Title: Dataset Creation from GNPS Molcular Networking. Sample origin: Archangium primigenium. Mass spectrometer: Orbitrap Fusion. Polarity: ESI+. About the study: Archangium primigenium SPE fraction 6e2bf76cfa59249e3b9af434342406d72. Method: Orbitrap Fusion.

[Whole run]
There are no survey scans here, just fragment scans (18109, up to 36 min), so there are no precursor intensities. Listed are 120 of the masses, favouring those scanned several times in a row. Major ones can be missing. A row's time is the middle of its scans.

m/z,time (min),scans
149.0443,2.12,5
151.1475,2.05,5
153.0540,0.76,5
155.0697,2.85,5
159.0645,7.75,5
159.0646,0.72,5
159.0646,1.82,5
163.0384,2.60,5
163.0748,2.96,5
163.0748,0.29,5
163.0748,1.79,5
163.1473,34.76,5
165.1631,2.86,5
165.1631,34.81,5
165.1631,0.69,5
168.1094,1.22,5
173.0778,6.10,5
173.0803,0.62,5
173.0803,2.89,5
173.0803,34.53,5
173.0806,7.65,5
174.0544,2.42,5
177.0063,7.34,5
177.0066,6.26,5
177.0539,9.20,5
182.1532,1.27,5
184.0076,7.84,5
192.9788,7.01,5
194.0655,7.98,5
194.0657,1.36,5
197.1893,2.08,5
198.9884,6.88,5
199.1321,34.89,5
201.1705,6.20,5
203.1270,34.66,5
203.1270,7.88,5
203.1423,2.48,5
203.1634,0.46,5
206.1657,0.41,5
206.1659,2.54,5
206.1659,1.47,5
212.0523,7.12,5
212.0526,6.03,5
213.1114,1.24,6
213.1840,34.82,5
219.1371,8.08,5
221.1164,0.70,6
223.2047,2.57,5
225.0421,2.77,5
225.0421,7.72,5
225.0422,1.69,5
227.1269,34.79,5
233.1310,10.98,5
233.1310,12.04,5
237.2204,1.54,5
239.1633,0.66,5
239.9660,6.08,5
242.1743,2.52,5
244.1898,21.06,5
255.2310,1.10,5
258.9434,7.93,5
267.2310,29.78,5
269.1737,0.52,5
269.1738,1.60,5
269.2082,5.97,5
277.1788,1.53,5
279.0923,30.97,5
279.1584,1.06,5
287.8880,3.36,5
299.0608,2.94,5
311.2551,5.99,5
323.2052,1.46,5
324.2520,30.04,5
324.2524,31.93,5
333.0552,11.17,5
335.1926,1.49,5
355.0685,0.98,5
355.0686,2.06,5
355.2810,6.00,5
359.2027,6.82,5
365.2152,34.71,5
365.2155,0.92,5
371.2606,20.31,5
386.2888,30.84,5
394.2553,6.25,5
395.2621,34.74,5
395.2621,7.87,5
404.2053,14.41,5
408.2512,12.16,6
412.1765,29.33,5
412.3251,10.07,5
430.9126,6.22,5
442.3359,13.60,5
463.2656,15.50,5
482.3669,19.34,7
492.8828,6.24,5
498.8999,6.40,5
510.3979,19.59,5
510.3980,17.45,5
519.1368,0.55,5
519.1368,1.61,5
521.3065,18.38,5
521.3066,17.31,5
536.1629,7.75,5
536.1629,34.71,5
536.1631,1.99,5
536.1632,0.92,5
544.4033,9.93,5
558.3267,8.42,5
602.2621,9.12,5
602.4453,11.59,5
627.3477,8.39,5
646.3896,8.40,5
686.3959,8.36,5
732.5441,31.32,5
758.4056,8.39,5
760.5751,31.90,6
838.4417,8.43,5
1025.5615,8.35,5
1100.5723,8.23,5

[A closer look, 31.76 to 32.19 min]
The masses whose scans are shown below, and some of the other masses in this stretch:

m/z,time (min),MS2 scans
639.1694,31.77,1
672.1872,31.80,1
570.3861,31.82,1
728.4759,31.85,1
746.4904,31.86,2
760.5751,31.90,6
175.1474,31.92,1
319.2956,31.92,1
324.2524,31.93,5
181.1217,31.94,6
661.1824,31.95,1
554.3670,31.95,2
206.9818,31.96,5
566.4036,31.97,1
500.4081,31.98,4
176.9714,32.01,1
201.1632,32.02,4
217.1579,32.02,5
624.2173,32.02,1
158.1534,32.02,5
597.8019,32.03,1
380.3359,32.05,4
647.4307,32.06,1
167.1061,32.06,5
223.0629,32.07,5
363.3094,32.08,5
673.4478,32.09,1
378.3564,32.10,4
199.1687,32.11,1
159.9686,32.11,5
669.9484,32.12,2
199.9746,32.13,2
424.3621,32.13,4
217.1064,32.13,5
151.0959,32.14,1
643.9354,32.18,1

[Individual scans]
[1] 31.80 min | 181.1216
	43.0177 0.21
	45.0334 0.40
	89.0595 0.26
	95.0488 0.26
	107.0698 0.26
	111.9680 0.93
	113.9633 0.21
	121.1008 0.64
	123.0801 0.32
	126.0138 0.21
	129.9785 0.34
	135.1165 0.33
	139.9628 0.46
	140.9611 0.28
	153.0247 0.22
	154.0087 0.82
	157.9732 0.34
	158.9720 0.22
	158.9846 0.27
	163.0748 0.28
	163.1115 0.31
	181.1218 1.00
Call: Likely formula C11H16O2 ([M+H]+, ion C11H17O2+).

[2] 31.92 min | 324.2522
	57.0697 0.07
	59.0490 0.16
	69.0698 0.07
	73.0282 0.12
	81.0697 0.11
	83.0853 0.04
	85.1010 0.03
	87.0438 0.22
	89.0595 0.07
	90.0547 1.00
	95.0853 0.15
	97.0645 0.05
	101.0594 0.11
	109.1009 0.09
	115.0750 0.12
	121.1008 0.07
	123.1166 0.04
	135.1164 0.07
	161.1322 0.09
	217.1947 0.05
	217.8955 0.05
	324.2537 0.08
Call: Likely formula C19H33NO3 ([M+H]+, ion C19H34NO3+). Class: Carboxylic acids and derivatives.
Annotated peaks:
57.0697: C4H9+
59.0490: C3H7O+
69.0698: C5H9+
73.0282: C3H5O2+
81.0697: C6H9+
87.0438: C4H7O2+
90.0547: C3H8NO2+
95.0853: C7H11+
97.0645: C6H9O+
101.0594: C5H9O2+
109.1009: C8H13+
115.0750: C6H11O2+
121.1008: C9H13+
123.1166: C9H15+
135.1164: C10H15+
161.1322: C12H17+
217.1947: C16H25+
324.2537: C19H34NO3+ (precursor)

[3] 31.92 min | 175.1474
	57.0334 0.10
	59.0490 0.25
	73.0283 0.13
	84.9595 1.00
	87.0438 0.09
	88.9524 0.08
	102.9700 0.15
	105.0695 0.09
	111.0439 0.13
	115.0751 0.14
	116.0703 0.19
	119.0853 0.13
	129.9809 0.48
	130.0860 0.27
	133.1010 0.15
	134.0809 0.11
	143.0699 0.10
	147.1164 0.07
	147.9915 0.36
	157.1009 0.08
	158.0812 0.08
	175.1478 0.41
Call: Ion formula C13H19+; adduct and structure open. This ion alone may not settle the call. Some main peaks are unassigned, so the spectrum may be mixed.

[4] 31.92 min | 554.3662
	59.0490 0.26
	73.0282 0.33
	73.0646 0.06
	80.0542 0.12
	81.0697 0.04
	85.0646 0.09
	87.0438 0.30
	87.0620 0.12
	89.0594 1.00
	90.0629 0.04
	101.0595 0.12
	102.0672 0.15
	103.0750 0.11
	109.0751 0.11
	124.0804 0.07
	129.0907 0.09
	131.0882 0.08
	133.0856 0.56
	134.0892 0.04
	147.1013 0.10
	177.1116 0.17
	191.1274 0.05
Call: Tentative composition C30H52NO8+.
Annotated peaks:
59.0490: C3H7O+
73.0282: C3H5O2+
73.0646: C4H9O+
81.0697: C6H9+
85.0646: C5H9O+
87.0438: C4H7O2+
101.0595: C5H9O2+
103.0750: C5H11O2+
129.0907: C7H13O2+
147.1013: C7H15O3+
191.1274: C9H19O4+

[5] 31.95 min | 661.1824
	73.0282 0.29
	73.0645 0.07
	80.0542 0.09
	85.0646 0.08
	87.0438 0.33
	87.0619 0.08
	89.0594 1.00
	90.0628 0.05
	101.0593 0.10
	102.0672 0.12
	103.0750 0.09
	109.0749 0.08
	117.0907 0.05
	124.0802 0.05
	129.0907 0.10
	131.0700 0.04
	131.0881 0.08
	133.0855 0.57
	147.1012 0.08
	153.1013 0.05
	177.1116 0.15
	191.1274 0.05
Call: Small ions: 153.1013 C8H13N2O+, 147.1012 C7H15O3+, 129.0907 C7H13O2+, 103.0750 C5H11O2+, 101.0593 C5H9O2+, 89.0594 C4H9O2+, 87.0438 C4H7O2+, 85.0646 C5H9O+, 73.0645 C4H9O+, 73.0282 C3H5O2+. Possible markers: 89.0594 (polyethylene glycol unit). No formula scored well. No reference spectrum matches.

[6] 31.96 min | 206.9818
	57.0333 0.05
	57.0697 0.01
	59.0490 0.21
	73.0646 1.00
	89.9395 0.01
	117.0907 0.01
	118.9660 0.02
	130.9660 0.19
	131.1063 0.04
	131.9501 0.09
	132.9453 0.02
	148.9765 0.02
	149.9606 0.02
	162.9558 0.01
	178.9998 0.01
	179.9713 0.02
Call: No formula scored well. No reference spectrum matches.

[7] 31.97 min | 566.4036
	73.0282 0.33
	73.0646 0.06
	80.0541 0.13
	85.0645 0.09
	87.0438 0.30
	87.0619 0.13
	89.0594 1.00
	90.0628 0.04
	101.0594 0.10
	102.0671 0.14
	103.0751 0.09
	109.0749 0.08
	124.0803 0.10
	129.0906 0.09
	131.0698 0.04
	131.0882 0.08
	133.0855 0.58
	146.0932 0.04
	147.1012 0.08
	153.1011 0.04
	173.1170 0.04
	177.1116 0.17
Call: Small ions: 147.1012 C7H15O3+, 129.0906 C7H13O2+, 103.0751 C5H11O2+, 101.0594 C5H9O2+, 89.0594 C4H9O2+, 87.0438 C4H7O2+, 85.0645 C5H9O+, 73.0646 C4H9O+, 73.0282 C3H5O2+. Possible markers: 89.0594 (polyethylene glycol unit). Ranked ion formulas (unconfirmed): C32H56NO7+ 0.39. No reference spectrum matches.

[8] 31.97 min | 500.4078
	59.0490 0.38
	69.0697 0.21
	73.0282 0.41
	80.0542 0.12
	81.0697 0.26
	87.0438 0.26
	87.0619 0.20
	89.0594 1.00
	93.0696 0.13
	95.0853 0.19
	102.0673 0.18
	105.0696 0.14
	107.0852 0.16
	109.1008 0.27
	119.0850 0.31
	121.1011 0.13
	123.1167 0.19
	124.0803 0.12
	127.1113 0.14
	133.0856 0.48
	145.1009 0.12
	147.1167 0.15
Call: Likely formula C32H50O3 ([M+NH4]+, ion C32H54NO3+).
Annotated peaks:
59.0490: C3H7O+
69.0697: C5H9+
73.0282: C3H5O2+
81.0697: C6H9+
87.0438: C4H7O2+
93.0696: C7H9+
95.0853: C7H11+
105.0696: C8H9+
107.0852: C8H11+
109.1008: C8H13+
119.0850: C9H11+
121.1011: C9H13+
123.1167: C9H15+
127.1113: C8H15O+
145.1009: C11H13+
147.1167: C11H15+

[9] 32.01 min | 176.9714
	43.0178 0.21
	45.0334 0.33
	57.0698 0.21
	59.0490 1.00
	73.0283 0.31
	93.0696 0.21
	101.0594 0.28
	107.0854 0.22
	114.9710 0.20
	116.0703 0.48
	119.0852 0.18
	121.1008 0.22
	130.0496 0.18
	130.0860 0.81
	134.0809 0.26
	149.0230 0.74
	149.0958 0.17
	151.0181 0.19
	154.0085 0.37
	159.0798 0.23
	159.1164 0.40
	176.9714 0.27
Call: No formula scored well. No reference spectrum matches.

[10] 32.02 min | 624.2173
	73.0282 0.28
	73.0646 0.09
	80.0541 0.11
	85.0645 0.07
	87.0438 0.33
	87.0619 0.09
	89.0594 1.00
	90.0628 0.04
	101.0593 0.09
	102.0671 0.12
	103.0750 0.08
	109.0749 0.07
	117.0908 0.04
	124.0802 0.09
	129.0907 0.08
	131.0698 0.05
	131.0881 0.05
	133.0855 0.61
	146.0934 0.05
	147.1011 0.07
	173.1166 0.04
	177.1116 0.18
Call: Small ions: 147.1011 C7H15O3+, 129.0907 C7H13O2+, 103.0750 C5H11O2+, 101.0593 C5H9O2+, 89.0594 C4H9O2+, 87.0438 C4H7O2+, 85.0645 C5H9O+, 73.0646 C4H9O+, 73.0282 C3H5O2+. Possible markers: 89.0594 (polyethylene glycol unit). No formula scored well. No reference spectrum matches.

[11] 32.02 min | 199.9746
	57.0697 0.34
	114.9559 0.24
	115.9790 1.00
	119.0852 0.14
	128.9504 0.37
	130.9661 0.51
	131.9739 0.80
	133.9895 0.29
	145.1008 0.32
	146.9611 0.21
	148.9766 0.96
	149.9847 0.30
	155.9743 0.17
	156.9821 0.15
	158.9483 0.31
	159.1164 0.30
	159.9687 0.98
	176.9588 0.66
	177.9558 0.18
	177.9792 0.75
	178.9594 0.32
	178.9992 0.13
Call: Reads as inorganic or metal-containing ion.

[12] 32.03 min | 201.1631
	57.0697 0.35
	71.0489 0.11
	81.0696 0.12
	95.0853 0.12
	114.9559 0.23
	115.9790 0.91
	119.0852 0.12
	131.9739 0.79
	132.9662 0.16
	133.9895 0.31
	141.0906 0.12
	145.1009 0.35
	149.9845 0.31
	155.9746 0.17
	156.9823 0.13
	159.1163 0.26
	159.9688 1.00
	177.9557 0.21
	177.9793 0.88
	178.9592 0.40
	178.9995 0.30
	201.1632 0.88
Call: Tentative composition C15H21+. Some main peaks are unassigned, so the spectrum may be mixed.

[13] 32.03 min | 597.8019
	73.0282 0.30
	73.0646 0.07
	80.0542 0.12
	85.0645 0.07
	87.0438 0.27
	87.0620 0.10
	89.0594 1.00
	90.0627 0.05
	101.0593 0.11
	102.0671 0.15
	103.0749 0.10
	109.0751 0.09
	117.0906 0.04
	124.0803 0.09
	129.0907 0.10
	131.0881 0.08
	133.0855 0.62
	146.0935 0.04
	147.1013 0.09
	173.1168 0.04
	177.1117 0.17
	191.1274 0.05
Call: Small ions: 147.1013 C7H15O3+, 129.0907 C7H13O2+, 103.0749 C5H11O2+, 101.0593 C5H9O2+, 89.0594 C4H9O2+, 87.0438 C4H7O2+, 85.0645 C5H9O+, 73.0646 C4H9O+, 73.0282 C3H5O2+. Possible markers: 89.0594 (polyethylene glycol unit). No formula scored well. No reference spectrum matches.

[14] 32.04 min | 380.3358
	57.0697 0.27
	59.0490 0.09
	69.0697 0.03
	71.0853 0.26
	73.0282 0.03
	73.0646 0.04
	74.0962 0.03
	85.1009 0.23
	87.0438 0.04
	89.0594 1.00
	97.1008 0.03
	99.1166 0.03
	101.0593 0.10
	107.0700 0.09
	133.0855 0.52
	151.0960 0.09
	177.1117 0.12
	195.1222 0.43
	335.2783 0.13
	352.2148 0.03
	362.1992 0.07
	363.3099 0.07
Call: [M+NH4]+ of C20H42O5; probably 3,6,9,12-Tetraoxatetracosan-1-ol, CCCCCCCCCCCCOCCOCCOCCOCCO or a near isomer. Class: Organooxygen compounds.
Annotated peaks:
57.0697: C4H9+
59.0490: C3H7O+
71.0853: C5H11+
85.1009: C6H13+
87.0438: C4H7O2+
101.0593: C5H9O2+
107.0700: C4H11O3+
151.0960: C6H15O4+
195.1222: C8H19O5+
335.2783: C18H39O5+ (C2H7N lost)
363.3099: C20H43O5+ (NH3 lost)

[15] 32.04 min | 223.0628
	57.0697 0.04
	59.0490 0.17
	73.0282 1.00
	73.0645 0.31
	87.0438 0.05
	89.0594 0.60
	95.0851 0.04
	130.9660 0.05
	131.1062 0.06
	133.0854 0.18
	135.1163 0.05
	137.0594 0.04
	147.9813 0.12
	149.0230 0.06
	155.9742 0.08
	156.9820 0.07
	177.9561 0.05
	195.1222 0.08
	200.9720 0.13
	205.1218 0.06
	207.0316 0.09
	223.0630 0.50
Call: Small ions: 131.1062 C7H15O2+, 89.0594 C4H9O2+, 87.0438 C4H7O2+, 73.0645 C4H9O+, 73.0282 C3H5O2+, 59.0490 C3H7O+. Possible markers: 89.0594 (polyethylene glycol unit). No formula scored well. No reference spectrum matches.

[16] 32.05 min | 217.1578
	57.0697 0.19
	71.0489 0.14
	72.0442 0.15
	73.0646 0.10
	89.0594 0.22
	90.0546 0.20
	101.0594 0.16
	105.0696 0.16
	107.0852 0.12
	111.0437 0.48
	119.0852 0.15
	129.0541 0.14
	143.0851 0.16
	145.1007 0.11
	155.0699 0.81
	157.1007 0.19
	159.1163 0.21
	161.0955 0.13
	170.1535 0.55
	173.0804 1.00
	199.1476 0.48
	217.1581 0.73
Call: Tentative composition C15H21O+.

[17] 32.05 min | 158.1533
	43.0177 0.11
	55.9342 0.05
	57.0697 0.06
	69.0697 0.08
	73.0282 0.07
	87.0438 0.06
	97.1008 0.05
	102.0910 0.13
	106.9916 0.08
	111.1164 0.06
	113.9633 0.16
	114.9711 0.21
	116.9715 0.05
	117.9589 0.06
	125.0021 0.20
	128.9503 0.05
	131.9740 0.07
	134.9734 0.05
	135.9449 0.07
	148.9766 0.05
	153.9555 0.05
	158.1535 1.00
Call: Likely formula C9H19NO ([M+H]+, ion C9H20NO+).

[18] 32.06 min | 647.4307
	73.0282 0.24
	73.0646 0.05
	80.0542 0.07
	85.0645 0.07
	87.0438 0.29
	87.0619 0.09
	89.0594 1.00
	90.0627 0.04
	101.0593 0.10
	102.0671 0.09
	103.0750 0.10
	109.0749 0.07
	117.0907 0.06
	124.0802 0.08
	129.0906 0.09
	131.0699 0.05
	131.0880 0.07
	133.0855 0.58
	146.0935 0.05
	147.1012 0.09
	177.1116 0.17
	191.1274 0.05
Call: Small ions: 147.1012 C7H15O3+, 129.0906 C7H13O2+, 117.0907 C6H13O2+, 103.0750 C5H11O2+, 101.0593 C5H9O2+, 89.0594 C4H9O2+, 87.0438 C4H7O2+, 85.0645 C5H9O+, 73.0646 C4H9O+, 73.0282 C3H5O2+. Possible markers: 89.0594 (polyethylene glycol unit). No formula scored well. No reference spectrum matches.

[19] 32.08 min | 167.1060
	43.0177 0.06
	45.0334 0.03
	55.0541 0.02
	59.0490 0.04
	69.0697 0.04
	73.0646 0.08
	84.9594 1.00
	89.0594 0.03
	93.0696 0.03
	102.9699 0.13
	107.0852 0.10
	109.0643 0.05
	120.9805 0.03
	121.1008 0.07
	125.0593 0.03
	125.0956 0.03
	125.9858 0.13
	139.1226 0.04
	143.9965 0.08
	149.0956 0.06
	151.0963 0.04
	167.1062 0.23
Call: Likely formula C10H14O2 ([M+H]+, ion C10H15O2+). Some main peaks are unassigned, so the spectrum may be mixed.

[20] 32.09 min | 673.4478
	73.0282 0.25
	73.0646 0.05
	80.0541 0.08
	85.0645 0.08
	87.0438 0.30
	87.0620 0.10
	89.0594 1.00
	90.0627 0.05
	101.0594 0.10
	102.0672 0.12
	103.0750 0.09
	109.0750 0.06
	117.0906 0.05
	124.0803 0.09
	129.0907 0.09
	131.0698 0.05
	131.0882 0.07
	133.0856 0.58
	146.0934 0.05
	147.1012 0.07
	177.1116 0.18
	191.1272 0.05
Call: Tentative composition C34H66NaO11+. The call may need more than this one scan.
Annotated peaks:
73.0282: C3H5O2+
73.0646: C4H9O+
85.0645: C5H9O+
87.0438: C4H7O2+
89.0594: C4H9O2+
101.0594: C5H9O2+
103.0750: C5H11O2+
117.0906: C6H13O2+
129.0907: C7H13O2+
131.0698: C6H11O3+
147.1012: C7H15O3+
177.1116: C8H17O4+
191.1272: C9H19O4+
Possible structures for C34H66O11 [M+Na]+ (probability):
CCCCCCCCCCCCCCCCCC(=O)OCCOCCOCCOCCOCCOCCOCCOCC(=O)O 0.21
not listed 0.79

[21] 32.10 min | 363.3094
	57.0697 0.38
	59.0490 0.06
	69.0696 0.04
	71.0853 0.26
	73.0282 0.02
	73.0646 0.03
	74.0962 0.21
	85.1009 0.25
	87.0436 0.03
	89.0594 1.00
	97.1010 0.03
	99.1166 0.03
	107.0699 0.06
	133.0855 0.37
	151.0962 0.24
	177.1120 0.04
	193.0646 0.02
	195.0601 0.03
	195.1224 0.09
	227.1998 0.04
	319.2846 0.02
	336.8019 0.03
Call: Ion formula C20H43O5+; adduct and structure open. Class: Organooxygen compounds.
Annotated peaks:
57.0697: C4H9+
59.0490: C3H7O+
69.0696: C5H9+
71.0853: C5H11+
85.1009: C6H13+
107.0699: C4H11O3+
151.0962: C6H15O4+
195.1224: C8H19O5+

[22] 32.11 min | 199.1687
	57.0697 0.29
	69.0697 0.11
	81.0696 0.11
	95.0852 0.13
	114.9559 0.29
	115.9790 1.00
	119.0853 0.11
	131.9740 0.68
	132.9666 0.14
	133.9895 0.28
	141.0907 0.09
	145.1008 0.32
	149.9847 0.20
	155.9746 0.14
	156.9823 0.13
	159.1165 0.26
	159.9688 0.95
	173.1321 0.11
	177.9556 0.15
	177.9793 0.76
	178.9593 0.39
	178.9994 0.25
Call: Likely formula C12H22O2 ([M+H]+, ion C12H23O2+). Some main peaks are unassigned, so the spectrum may be mixed.

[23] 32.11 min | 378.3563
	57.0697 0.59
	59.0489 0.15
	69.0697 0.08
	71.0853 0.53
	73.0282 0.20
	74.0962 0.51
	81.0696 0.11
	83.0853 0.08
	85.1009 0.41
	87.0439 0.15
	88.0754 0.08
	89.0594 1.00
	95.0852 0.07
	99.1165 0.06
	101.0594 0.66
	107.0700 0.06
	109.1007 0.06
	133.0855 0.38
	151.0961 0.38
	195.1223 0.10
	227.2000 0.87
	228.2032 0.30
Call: Tentative composition C21H48NO4+.
Annotated peaks:
57.0697: C4H9+
59.0489: C3H7O+
69.0697: C5H9+
71.0853: C5H11+
73.0282: C3H5O2+
81.0696: C6H9+
83.0853: C6H11+
85.1009: C6H13+
87.0439: C4H7O2+
95.0852: C7H11+
99.1165: C7H15+
101.0594: C5H9O2+
107.0700: C4H11O3+
109.1007: C8H13+
151.0961: C6H15O4+

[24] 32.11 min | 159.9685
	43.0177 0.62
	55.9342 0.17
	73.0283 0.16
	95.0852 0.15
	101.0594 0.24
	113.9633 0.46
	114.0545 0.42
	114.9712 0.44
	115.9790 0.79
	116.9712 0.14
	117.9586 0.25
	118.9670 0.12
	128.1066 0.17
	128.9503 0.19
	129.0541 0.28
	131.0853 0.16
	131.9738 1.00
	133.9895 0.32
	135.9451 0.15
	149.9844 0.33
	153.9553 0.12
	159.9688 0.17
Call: Reads as iron adduct ion (FeC3H6NO3+).

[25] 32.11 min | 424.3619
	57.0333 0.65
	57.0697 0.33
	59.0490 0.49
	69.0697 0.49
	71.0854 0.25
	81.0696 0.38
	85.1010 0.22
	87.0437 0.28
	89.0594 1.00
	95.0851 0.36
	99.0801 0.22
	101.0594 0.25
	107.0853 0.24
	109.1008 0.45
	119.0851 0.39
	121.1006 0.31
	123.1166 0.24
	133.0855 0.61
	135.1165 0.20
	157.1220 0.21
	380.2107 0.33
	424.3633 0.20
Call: [M+NH4]+ of C22H46O6; probably Laureth-5, CCCCCCCCCCCCOCCOCCOCCOCCOCCO or a near isomer. A better scan would help confirm this.
Annotated peaks:
57.0333: C3H5O+
57.0697: C4H9+
59.0490: C3H7O+
69.0697: C5H9+
71.0854: C5H11+
81.0696: C6H9+
85.1010: C6H13+
87.0437: C4H7O2+
95.0851: C7H11+
99.0801: C6H11O+
101.0594: C5H9O2+
107.0853: C8H11+
109.1008: C8H13+
119.0851: C9H11+
121.1006: C9H13+
123.1166: C9H15+
135.1165: C10H15+
157.1220: C9H17O2+
424.3633: C22H50NO6+ (precursor)
Possible structures for C22H46O6 [M+NH4]+ (probability):
Laureth-5, CCCCCCCCCCCCOCCOCCOCCOCCOCCO 0.38
not listed 0.62

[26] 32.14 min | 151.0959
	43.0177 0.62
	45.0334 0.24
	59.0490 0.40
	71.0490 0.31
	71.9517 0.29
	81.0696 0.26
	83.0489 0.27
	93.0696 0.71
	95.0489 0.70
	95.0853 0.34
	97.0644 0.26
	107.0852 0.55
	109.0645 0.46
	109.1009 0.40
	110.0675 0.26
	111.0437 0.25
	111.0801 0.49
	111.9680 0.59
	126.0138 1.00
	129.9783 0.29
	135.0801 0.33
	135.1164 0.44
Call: Ion formula C6H15O4+; adduct and structure open. Possibly formed in the source. Some main peaks are unassigned, so the spectrum may be mixed.

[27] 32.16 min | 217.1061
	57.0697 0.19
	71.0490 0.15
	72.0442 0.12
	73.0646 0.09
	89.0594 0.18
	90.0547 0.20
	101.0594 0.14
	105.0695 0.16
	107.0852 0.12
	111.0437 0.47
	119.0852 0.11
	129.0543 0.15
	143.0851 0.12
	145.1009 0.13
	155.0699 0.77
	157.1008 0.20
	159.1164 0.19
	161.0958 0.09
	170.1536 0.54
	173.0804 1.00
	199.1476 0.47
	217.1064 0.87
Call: Tentatively Lactone G (AA-DEG), O=C1CCCCC(=O)OCCOCCO1 or a related isomer (C10H16O5, [M+H]+).
Annotated peaks:
57.0697: C4H9+
71.0490: C4H7O+
73.0646: C4H9O+
89.0594: C4H9O2+
101.0594: C5H9O2+
105.0695: C8H9+
107.0852: C8H11+
111.0437: C6H7O2+
119.0852: C9H11+
129.0543: C6H9O3+ (C4H8O2 lost)
155.0699: C8H11O3+ (C2H6O2 lost)
173.0804: C8H13O4+ (C2H4O lost)
217.1064: C10H17O5+ (precursor)
Possible structures for C10H16O5 [M+H]+ (probability):
Lactone G (AA-DEG), O=C1CCCCC(=O)OCCOCCO1 0.25
not listed 0.75

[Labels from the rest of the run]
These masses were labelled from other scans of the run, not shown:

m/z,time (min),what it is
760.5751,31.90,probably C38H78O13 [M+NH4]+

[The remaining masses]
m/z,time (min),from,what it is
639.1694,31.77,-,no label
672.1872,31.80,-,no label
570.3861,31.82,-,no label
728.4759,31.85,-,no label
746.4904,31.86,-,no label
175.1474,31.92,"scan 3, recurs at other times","probably C13H19+ (the spectrum may be mixed) (perhaps background, or a peak's tail)"
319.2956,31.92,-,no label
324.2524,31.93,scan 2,probably C19H33NO3 [M+H]+
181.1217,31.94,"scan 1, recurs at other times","probably C11H16O2 [M+H]+ (perhaps background, or a peak's tail)"
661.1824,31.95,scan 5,no label
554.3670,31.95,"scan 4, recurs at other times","tentatively C30H52NO8+ (perhaps background, or a peak's tail)"
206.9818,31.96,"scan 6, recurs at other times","no label (perhaps background, or a peak's tail)"
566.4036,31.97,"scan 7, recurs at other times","no label (perhaps background, or a peak's tail)"
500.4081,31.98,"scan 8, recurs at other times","probably C32H50O3 [M+NH4]+ (perhaps background, or a peak's tail)"
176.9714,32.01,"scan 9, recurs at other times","no label (perhaps background, or a peak's tail)"
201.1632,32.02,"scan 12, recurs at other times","tentatively C15H21+ (the spectrum may be mixed) (perhaps background, or a peak's tail)"
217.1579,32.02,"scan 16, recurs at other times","tentatively C15H21O+ (perhaps background, or a peak's tail)"
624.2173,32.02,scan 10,no label
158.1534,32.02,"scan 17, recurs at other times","probably C9H19NO [M+H]+ (perhaps background, or a peak's tail)"
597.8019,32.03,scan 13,no label
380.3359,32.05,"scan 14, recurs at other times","likely 3,6,9,12-Tetraoxatetracosan-1-ol or an isomer, C20H42O5 [M+NH4]+, usually a lab contaminant (perhaps background, or a peak's tail)"
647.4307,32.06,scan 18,no label
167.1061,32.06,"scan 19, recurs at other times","probably C10H14O2 [M+H]+ (the spectrum may be mixed) (perhaps background, or a peak's tail)"
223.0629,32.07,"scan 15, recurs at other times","no label (perhaps background, or a peak's tail)"
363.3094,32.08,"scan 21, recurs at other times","C20H43O5+ (perhaps background, or a peak's tail)"
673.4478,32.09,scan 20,tentatively C34H66NaO11+
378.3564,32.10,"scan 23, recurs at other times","tentatively C21H48NO4+ (perhaps background, or a peak's tail)"
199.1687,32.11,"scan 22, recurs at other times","probably C12H22O2 [M+H]+ (the spectrum may be mixed) (perhaps background, or a peak's tail)"
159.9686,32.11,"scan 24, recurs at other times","probably an iron adduct ion (perhaps background, or a peak's tail)"
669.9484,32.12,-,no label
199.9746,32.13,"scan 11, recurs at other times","probably an inorganic or metal-containing ion (perhaps background, or a peak's tail)"
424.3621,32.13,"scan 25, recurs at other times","likely Laureth-5 or an isomer, C22H46O6 [M+NH4]+, usually a lab contaminant (perhaps background, or a peak's tail)"
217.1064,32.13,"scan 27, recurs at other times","tentatively Lactone G (AA-DEG) or an isomer, C10H16O5 [M+H]+, usually a lab contaminant (perhaps background, or a peak's tail)"
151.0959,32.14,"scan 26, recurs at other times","probably C6H15O4+ (the spectrum may be mixed) (perhaps background, or a peak's tail)"
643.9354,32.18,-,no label